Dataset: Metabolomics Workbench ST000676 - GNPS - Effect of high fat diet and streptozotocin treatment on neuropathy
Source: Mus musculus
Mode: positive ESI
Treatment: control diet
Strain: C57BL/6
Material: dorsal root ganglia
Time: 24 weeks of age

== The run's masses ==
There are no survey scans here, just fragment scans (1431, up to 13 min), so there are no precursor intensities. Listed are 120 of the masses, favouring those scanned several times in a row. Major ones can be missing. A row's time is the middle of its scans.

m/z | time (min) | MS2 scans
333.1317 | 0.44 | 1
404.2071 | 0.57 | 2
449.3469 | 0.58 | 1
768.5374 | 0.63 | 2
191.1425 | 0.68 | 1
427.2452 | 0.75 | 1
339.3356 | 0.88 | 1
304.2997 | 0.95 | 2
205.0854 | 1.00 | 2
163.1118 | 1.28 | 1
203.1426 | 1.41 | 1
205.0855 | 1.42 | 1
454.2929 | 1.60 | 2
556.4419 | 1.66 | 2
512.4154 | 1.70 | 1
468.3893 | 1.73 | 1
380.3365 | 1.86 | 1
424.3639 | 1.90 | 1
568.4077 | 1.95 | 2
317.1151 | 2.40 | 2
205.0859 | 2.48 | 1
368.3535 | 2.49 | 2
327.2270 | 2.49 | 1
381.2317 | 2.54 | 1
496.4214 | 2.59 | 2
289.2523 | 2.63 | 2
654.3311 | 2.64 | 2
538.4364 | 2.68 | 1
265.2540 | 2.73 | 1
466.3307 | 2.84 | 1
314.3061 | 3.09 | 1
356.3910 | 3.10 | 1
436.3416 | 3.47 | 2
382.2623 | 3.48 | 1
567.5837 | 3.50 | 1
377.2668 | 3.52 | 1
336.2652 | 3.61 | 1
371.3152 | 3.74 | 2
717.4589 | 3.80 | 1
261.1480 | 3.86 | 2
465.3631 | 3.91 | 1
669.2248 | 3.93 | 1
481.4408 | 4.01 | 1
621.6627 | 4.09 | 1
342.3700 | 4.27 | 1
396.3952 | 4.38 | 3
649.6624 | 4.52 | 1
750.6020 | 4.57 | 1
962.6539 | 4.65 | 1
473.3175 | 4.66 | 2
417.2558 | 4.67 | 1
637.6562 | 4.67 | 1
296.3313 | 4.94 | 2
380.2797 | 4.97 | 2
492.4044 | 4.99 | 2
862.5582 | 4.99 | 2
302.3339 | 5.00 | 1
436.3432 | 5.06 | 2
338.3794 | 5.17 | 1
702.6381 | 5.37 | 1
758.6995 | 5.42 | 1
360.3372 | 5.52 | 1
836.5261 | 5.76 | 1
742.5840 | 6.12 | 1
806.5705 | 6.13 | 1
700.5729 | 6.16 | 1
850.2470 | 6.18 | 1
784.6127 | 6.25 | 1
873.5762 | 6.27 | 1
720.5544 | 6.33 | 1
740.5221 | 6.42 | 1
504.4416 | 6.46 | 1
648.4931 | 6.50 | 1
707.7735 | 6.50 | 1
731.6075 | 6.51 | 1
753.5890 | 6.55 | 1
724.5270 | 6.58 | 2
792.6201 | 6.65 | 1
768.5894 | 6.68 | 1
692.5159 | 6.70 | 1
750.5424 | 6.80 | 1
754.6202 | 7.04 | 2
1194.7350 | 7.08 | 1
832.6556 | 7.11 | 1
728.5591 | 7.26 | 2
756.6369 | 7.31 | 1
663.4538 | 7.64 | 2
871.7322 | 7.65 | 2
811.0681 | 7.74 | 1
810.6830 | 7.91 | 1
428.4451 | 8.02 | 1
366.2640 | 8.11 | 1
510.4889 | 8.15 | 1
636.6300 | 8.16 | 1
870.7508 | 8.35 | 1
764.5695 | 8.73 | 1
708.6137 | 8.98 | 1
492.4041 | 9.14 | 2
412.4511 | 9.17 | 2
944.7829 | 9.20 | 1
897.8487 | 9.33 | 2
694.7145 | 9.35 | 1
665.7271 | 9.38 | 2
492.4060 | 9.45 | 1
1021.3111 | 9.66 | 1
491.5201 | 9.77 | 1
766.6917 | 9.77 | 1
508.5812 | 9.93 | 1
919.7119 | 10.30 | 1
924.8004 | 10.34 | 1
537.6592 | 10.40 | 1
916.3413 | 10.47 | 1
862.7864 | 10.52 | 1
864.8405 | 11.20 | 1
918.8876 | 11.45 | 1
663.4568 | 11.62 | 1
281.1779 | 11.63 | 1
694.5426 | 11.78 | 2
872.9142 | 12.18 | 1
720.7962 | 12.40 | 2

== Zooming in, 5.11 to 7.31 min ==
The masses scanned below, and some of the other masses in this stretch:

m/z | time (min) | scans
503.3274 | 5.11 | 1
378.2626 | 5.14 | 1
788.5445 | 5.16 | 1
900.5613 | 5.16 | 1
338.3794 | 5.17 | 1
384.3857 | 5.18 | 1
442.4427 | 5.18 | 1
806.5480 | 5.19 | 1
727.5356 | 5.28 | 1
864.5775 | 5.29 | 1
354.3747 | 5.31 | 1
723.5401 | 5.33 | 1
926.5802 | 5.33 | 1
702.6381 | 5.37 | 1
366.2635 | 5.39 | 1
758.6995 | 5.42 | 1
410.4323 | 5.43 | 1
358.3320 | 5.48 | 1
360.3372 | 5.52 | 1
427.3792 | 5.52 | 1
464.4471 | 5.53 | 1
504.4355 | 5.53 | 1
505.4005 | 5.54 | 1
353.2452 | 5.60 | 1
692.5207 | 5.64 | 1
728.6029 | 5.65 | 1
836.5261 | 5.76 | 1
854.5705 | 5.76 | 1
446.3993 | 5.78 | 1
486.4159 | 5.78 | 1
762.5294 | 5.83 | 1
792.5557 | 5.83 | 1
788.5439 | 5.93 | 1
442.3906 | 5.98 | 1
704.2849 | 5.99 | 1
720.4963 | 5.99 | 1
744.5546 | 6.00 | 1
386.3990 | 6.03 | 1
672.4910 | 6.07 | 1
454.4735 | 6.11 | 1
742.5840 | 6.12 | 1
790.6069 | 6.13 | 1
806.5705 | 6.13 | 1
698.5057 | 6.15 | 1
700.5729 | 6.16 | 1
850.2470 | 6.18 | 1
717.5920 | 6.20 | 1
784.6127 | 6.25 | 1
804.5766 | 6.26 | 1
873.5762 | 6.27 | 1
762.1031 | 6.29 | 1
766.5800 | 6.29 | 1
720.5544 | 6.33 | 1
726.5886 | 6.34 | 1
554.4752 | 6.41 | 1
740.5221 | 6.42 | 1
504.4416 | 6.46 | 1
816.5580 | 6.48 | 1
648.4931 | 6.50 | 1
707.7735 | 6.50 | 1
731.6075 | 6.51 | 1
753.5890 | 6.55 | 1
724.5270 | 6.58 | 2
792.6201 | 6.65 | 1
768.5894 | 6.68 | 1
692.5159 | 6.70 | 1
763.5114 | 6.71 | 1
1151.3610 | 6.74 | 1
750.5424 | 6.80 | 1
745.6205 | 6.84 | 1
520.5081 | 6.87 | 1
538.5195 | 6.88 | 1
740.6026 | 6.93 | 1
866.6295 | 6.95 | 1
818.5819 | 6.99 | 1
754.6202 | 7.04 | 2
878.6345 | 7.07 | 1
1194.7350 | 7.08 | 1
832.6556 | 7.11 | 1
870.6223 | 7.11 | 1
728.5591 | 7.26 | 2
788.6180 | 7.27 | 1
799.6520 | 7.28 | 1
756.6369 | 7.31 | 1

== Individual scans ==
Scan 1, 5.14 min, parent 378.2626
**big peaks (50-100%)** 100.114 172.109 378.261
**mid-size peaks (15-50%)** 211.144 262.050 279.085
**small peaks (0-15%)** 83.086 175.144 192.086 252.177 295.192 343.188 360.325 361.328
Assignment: The ion is C22H36NO4+. This scan alone may not settle the call.

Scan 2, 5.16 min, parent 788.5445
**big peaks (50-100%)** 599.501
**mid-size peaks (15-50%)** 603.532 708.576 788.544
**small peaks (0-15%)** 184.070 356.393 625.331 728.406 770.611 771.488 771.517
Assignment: The ion is C42H79NO10P+.
Assigned peaks:
  599.501: C39H67O4+
  603.532: C39H71O4+ loss of C3H8NO6P
  708.576: C42H78NO7+ loss of HPO3
  771.517: C42H76O10P+ loss of NH3
  788.544: C42H79NO10P+ precursor

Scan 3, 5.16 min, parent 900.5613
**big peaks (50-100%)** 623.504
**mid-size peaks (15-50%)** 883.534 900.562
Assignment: Ion C47H83NO13P+, likely [M+NH4]+ of C47H79O13P; structure open. Likely class: Glycerophospholipids.
Assigned peaks:
  883.534: C47H80O13P+ loss of NH3
  900.562: C47H83NO13P+ precursor

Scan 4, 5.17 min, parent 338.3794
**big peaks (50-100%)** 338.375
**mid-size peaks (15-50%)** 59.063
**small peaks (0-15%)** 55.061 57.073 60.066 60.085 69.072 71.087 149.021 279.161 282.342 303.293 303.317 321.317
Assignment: No confident match or formula.

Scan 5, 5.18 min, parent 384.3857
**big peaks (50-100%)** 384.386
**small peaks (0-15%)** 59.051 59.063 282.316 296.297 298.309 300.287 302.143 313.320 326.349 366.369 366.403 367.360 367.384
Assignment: Neutral losses: NH3 to 367.360.

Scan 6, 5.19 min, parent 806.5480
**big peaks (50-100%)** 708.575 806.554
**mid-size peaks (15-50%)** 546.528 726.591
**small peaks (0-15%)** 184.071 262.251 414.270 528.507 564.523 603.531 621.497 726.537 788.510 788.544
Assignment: Neutral losses: SO3 to 726.591, H3PO4 to 708.575.

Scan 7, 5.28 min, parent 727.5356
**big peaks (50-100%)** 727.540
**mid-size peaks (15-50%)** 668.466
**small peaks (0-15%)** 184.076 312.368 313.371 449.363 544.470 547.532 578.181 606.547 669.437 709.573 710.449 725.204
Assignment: Probably SM 33:1;O3, C38H77N2O7P, as [M+Na]+.
Assigned peaks:
  668.466: C35H68NNaO7P+ loss of C3H9N
  727.540: C38H77N2NaO7P+ precursor

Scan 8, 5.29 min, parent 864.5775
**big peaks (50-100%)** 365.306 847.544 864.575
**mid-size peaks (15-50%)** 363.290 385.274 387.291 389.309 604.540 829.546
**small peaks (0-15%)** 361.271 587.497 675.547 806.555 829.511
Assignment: The ion is C48H83NO10P+.
Assigned peaks:
  363.290: C23H39O3+
  365.306: C23H41O3+
  385.274: C25H37O3+
  387.291: C25H39O3+
  389.309: C28H39N+•
  604.540: C35H75NO4P+
  675.547: C42H76O4P+ loss of C6H7NO6
  847.544: C48H80O10P+ loss of NH3
  864.575: C48H83NO10P+ precursor

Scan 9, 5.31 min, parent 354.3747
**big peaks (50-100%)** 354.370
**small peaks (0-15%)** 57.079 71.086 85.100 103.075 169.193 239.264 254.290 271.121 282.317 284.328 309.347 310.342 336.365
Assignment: Neutral losses: H2O to 336.365. Fragments with one fitting formula: 85.100 C6H13+, 71.086 C5H11+.

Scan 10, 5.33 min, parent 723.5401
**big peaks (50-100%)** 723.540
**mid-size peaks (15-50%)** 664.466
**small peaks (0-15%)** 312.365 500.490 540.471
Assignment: Tentatively the lipid SM 34:2;O2 (C39H77N2O6P, [M+Na]+).
Assigned peaks:
  664.466: C36H68NNaO6P+ loss of C3H9N
  723.540: C39H77N2NaO6P+ precursor

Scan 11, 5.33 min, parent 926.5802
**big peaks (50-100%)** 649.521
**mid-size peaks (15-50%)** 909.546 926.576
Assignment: Ion C49H85NO13P+, likely [M+NH4]+ of C49H81O13P; structure open.
Assigned peaks:
  909.546: C49H82O13P+ loss of NH3
  926.576: C49H85NO13P+ precursor

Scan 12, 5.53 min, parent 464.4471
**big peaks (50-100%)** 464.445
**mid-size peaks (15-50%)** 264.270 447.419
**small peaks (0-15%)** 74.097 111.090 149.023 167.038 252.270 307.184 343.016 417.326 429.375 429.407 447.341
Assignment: Formula only (level 4): ion C30H58NO2+; adduct uncertain.
Assigned peaks:
  252.270: C17H34N+
  264.270: C18H34N+
  429.407: C30H53O+ loss of H2O + NH3
  447.419: C30H55O2+ loss of NH3
  464.445: C30H58NO2+ precursor

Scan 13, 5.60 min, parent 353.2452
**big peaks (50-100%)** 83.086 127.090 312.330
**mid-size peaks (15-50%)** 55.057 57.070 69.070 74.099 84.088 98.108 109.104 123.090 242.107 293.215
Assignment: Fragments with one fitting formula: 83.086 C6H11+, 69.070 C5H9+, 57.070 C4H9+.

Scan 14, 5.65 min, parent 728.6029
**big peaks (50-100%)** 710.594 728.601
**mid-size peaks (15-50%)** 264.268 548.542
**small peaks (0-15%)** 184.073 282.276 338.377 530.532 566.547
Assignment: The ion is C42H82NO8+.
Assigned peaks:
  264.268: C18H34N+
  530.532: C36H68NO+ loss of C6H14O7
  548.542: C36H70NO2+ loss of C6H12O6
  566.547: C36H72NO3+ loss of C6H10O5
  710.594: C42H80NO7+ loss of H2O
  728.601: C42H82NO8+ precursor

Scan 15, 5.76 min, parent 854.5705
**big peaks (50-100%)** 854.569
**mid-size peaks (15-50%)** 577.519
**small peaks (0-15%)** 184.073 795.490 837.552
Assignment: Formula only (level 4): ion C43H85NO13P+; adduct uncertain.
Assigned peaks:
  184.073: C5H15NO4P+
  577.519: C37H69O4+
  837.552: C43H82O13P+ loss of NH3
  854.569: C43H85NO13P+ precursor

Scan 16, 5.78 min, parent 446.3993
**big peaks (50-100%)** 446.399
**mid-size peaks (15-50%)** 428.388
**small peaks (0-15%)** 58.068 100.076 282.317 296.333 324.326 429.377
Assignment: The ion is C29H52NO2+.
Assigned peaks:
  282.317: C19H40N+ loss of C10H12O2
  296.333: C20H42N+ loss of C9H10O2
  324.326: C21H42NO+ loss of C8H10O
  428.388: C29H50NO+ loss of H2O
  446.399: C29H52NO2+ precursor

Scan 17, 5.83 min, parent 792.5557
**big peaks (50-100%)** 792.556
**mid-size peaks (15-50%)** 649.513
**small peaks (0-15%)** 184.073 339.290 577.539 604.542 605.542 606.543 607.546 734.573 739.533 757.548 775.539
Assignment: Precursor ion composition C45H79NO8P+; no structure assigned.
Assigned peaks:
  184.073: C5H15NO4P+
  339.290: C21H39O3+
  606.543: C38H72NO4+ loss of C7H7O4P
  792.556: C45H79NO8P+ precursor

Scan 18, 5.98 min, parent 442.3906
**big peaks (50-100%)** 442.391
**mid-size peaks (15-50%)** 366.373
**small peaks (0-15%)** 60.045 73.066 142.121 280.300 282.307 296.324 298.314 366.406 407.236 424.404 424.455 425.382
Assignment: Candidate ion formulas, none certain: C26H52NO4+, score 0.57. Top candidate: [M+H]+ of C26H51NO4. If C26H52NO4+: assigned product ions: 366.373 C24H48NO+, 280.300 C19H38N+, 73.066 C4H9O+.

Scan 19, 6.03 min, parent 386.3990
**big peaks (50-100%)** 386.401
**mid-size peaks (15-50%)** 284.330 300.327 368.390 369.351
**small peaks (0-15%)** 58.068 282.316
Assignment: The ion is C24H52NO2+.
Assigned peaks:
  282.316: C19H40N+ loss of C5H12O2
  284.330: C19H42N+ loss of C5H10O2
  300.327: C19H42NO+ loss of C5H10O
  368.390: C24H50NO+ loss of H2O
  386.401: C24H52NO2+ precursor

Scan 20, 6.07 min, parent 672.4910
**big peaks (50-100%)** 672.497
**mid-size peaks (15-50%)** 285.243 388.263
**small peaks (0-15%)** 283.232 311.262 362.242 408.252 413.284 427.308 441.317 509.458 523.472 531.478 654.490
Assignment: Tentatively the lipid PE O-32:3 (C37H70NO7P, [M+H]+).
Assigned peaks:
  285.243: C17H33O3+
  311.262: C22H33N+•
  388.263: C20H39NO4P+
  408.252: C19H39NO6P+
  509.458: C32H61O4+ loss of C5H10NO3P
  523.472: C33H63O4+ loss of C4H8NO3P
  531.478: C35H63O3+ loss of C2H8NO4P
  654.490: C37H69NO6P+ loss of H2O
  672.497: C37H71NO7P+ precursor

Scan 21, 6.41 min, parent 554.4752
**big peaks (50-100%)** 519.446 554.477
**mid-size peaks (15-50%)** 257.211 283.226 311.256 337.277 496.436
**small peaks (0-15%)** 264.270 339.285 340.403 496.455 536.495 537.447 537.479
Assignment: [M+NH4]+ of DG 30:2, C33H60O5 (rule-based lipid annotation). Only the total of carbons and double bonds is known.
Assigned peaks:
  257.211: C15H29O3+
  264.270: C18H34N+
  283.226: C17H31O3+
  496.436: C30H58NO4+ loss of C3H6O
  554.477: C33H64NO5+ precursor

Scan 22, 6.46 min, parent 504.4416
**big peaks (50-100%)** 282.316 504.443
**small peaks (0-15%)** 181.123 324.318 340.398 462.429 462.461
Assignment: Candidate ion formulas, none certain: C32H58NO3+, score 0.78. Top candidate: [M+H]+ of C32H57NO3. If C32H58NO3+: fragment formulas: 462.429 C30H56NO2+, 282.316 C19H40N+, 181.123 C11H17O2+. Neutral losses: C2H2O to 462.429.

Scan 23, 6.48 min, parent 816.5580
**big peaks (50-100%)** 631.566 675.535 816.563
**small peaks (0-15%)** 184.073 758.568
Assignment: Fragments are those of a phosphatidylethanolamine. Mass fits PE 42:8, C47H78NO8P, as [M+H]+. Sum composition; the individual chains are not resolved.
Assigned peaks:
  631.566: C41H75O4+ loss of C6H4NO4P
  675.535: C45H71O4+ loss of C2H8NO4P
  816.563: C47H79NO8P+ precursor

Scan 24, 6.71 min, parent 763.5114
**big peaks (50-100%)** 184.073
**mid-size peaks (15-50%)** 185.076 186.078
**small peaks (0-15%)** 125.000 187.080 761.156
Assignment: Best ion formula, uncertain: C41H74NNaO8P+. The selected precursor is its M+1 isotope peak.

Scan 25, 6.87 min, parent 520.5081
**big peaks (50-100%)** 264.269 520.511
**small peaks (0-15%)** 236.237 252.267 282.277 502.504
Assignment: The ion is C34H66NO2+.
Assigned peaks:
  252.267: C17H34N+
  264.269: C18H34N+
  520.511: C34H66NO2+ precursor

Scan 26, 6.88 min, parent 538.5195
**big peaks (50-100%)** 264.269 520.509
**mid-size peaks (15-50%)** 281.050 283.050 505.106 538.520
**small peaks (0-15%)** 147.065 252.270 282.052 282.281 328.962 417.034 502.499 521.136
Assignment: The fragments point to ceramide: Cer 18:1;O2/16:0, C34H67NO3, [M+H]+.
Assigned peaks:
  252.270: C17H34N+
  264.269: C18H34N+
  282.281: C18H36NO+
  502.499: C34H64NO+ loss of 2 H2O
  520.509: C34H66NO2+ loss of H2O
  538.520: C34H68NO3+ precursor

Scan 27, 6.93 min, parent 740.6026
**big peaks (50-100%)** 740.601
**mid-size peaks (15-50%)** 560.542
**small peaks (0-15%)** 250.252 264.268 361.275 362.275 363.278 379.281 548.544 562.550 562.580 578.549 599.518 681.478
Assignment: Fragments are those of a hexosylceramide. Mass fits HexCer 37:2;O2, C43H81NO8, as [M+H]+.
Assigned peaks:
  250.252: C17H32N+
  264.268: C18H34N+
  361.275: C23H37O3+
  363.278: C22H37NO3+•
  560.542: C37H70NO2+ loss of C6H12O6
  562.550: C41H70+•
  578.549: C37H72NO3+ loss of C6H10O5
  740.601: C43H82NO8+ precursor

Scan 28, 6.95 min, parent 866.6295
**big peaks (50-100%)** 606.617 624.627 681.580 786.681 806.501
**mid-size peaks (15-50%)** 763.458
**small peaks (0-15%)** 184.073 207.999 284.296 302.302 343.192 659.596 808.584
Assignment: Tentatively the lipid SHexCer 40:1;O2 (C46H89NO11S, [M+H]+). The selected precursor is its M+2 isotope peak.

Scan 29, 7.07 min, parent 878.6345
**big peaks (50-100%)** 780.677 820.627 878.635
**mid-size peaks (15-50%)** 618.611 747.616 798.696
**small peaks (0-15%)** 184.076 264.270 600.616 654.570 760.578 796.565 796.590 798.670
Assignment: The ion is C47H92NO11S+. This scan alone may not settle the call.

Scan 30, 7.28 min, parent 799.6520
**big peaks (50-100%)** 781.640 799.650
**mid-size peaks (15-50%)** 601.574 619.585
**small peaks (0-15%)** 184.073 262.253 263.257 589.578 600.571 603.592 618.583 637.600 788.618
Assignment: Best ion formula, uncertain: C46H88NO9+. The selected precursor is its M+1 isotope peak.

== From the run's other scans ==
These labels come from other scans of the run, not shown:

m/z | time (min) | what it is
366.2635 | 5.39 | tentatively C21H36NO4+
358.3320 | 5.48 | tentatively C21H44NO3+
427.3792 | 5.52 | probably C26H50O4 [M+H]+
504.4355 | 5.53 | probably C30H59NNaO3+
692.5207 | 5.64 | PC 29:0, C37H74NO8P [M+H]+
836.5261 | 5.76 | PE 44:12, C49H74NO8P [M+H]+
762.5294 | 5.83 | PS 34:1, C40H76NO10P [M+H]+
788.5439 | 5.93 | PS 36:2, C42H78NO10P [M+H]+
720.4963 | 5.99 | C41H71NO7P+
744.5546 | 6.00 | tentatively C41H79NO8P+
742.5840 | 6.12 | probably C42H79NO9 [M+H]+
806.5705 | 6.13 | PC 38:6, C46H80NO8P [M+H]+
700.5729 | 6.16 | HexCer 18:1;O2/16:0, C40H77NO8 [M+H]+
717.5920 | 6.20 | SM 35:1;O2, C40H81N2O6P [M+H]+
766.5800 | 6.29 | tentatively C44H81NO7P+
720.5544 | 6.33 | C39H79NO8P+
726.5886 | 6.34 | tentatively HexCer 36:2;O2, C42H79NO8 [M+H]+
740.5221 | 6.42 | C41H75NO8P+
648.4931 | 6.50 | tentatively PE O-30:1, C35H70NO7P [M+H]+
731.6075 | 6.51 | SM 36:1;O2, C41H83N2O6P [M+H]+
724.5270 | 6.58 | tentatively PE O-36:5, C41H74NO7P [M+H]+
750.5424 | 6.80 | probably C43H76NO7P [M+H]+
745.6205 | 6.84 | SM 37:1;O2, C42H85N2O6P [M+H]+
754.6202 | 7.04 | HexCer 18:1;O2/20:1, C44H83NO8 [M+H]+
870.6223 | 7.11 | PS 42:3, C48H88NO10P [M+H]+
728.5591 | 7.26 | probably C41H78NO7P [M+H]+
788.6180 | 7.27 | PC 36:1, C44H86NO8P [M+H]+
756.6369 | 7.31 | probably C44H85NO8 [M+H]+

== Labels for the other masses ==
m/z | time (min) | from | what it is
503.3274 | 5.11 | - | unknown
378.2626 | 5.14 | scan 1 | probably C22H36NO4+
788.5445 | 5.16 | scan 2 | C42H79NO10P+
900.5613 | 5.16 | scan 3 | probably C47H79O13P [M+NH4]+
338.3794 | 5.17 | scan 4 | unknown
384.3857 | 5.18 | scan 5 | unknown
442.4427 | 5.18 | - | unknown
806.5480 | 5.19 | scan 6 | unknown
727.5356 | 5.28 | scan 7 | likely SM 33:1;O3, C38H77N2O7P [M+Na]+
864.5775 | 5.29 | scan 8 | C48H83NO10P+
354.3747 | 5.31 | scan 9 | unknown
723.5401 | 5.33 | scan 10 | tentatively SM 34:2;O2, C39H77N2O6P [M+Na]+
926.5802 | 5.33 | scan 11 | probably C49H81O13P [M+NH4]+
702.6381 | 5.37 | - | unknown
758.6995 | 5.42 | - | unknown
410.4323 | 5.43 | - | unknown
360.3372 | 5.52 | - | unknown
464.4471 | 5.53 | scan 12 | C30H58NO2+
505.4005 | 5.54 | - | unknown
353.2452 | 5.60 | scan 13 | unknown
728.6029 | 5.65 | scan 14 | C42H82NO8+
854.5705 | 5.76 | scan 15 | C43H85NO13P+
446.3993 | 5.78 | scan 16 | C29H52NO2+
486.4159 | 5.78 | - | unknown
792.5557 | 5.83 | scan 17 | C45H79NO8P+
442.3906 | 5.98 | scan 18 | unknown
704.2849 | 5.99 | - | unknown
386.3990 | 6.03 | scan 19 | C24H52NO2+
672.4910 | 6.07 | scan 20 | tentatively PE O-32:3, C37H70NO7P [M+H]+
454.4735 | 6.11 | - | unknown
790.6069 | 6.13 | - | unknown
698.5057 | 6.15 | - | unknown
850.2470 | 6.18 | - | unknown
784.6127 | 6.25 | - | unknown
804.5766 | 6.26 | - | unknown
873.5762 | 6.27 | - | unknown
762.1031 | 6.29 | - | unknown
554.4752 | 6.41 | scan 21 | DG 30:2, C33H60O5 [M+NH4]+
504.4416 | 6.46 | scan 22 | unknown
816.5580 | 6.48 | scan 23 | PE 42:8, C47H78NO8P [M+H]+
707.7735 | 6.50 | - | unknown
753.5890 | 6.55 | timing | probably [M+Na]+ of the molecule that gives 731.6075 (SM 36:1;O2)
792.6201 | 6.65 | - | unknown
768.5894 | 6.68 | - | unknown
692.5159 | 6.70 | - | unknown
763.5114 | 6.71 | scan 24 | perhaps an isotope peak of C41H74NNaO8P+
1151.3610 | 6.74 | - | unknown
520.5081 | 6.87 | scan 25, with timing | probably [M+H-H2O]+ of the molecule that gives 538.5195 (Cer 18:1;O2/16:0)
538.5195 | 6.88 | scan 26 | Cer 18:1;O2/16:0, C34H67NO3 [M+H]+
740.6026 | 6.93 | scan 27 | HexCer 37:2;O2, C43H81NO8 [M+H]+
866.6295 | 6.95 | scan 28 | perhaps an isotope peak of C46H90NO11S+
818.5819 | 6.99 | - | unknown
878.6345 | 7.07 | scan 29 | probably C47H92NO11S+
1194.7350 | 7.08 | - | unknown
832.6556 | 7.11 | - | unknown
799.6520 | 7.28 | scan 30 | perhaps an isotope peak of C46H88NO9+

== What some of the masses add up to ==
- At 6.51 min, 2 masses probably come from one molecule, SM 36:1;O2 (C41H83N2O6P): 731.6075 [M+H]+ and 753.5890 [M+Na]+.
- At 6.88 min, 2 masses probably come from one molecule, Cer 18:1;O2/16:0 (C34H67NO3): 538.5195 [M+H]+ and 520.5081 [M+H-H2O]+.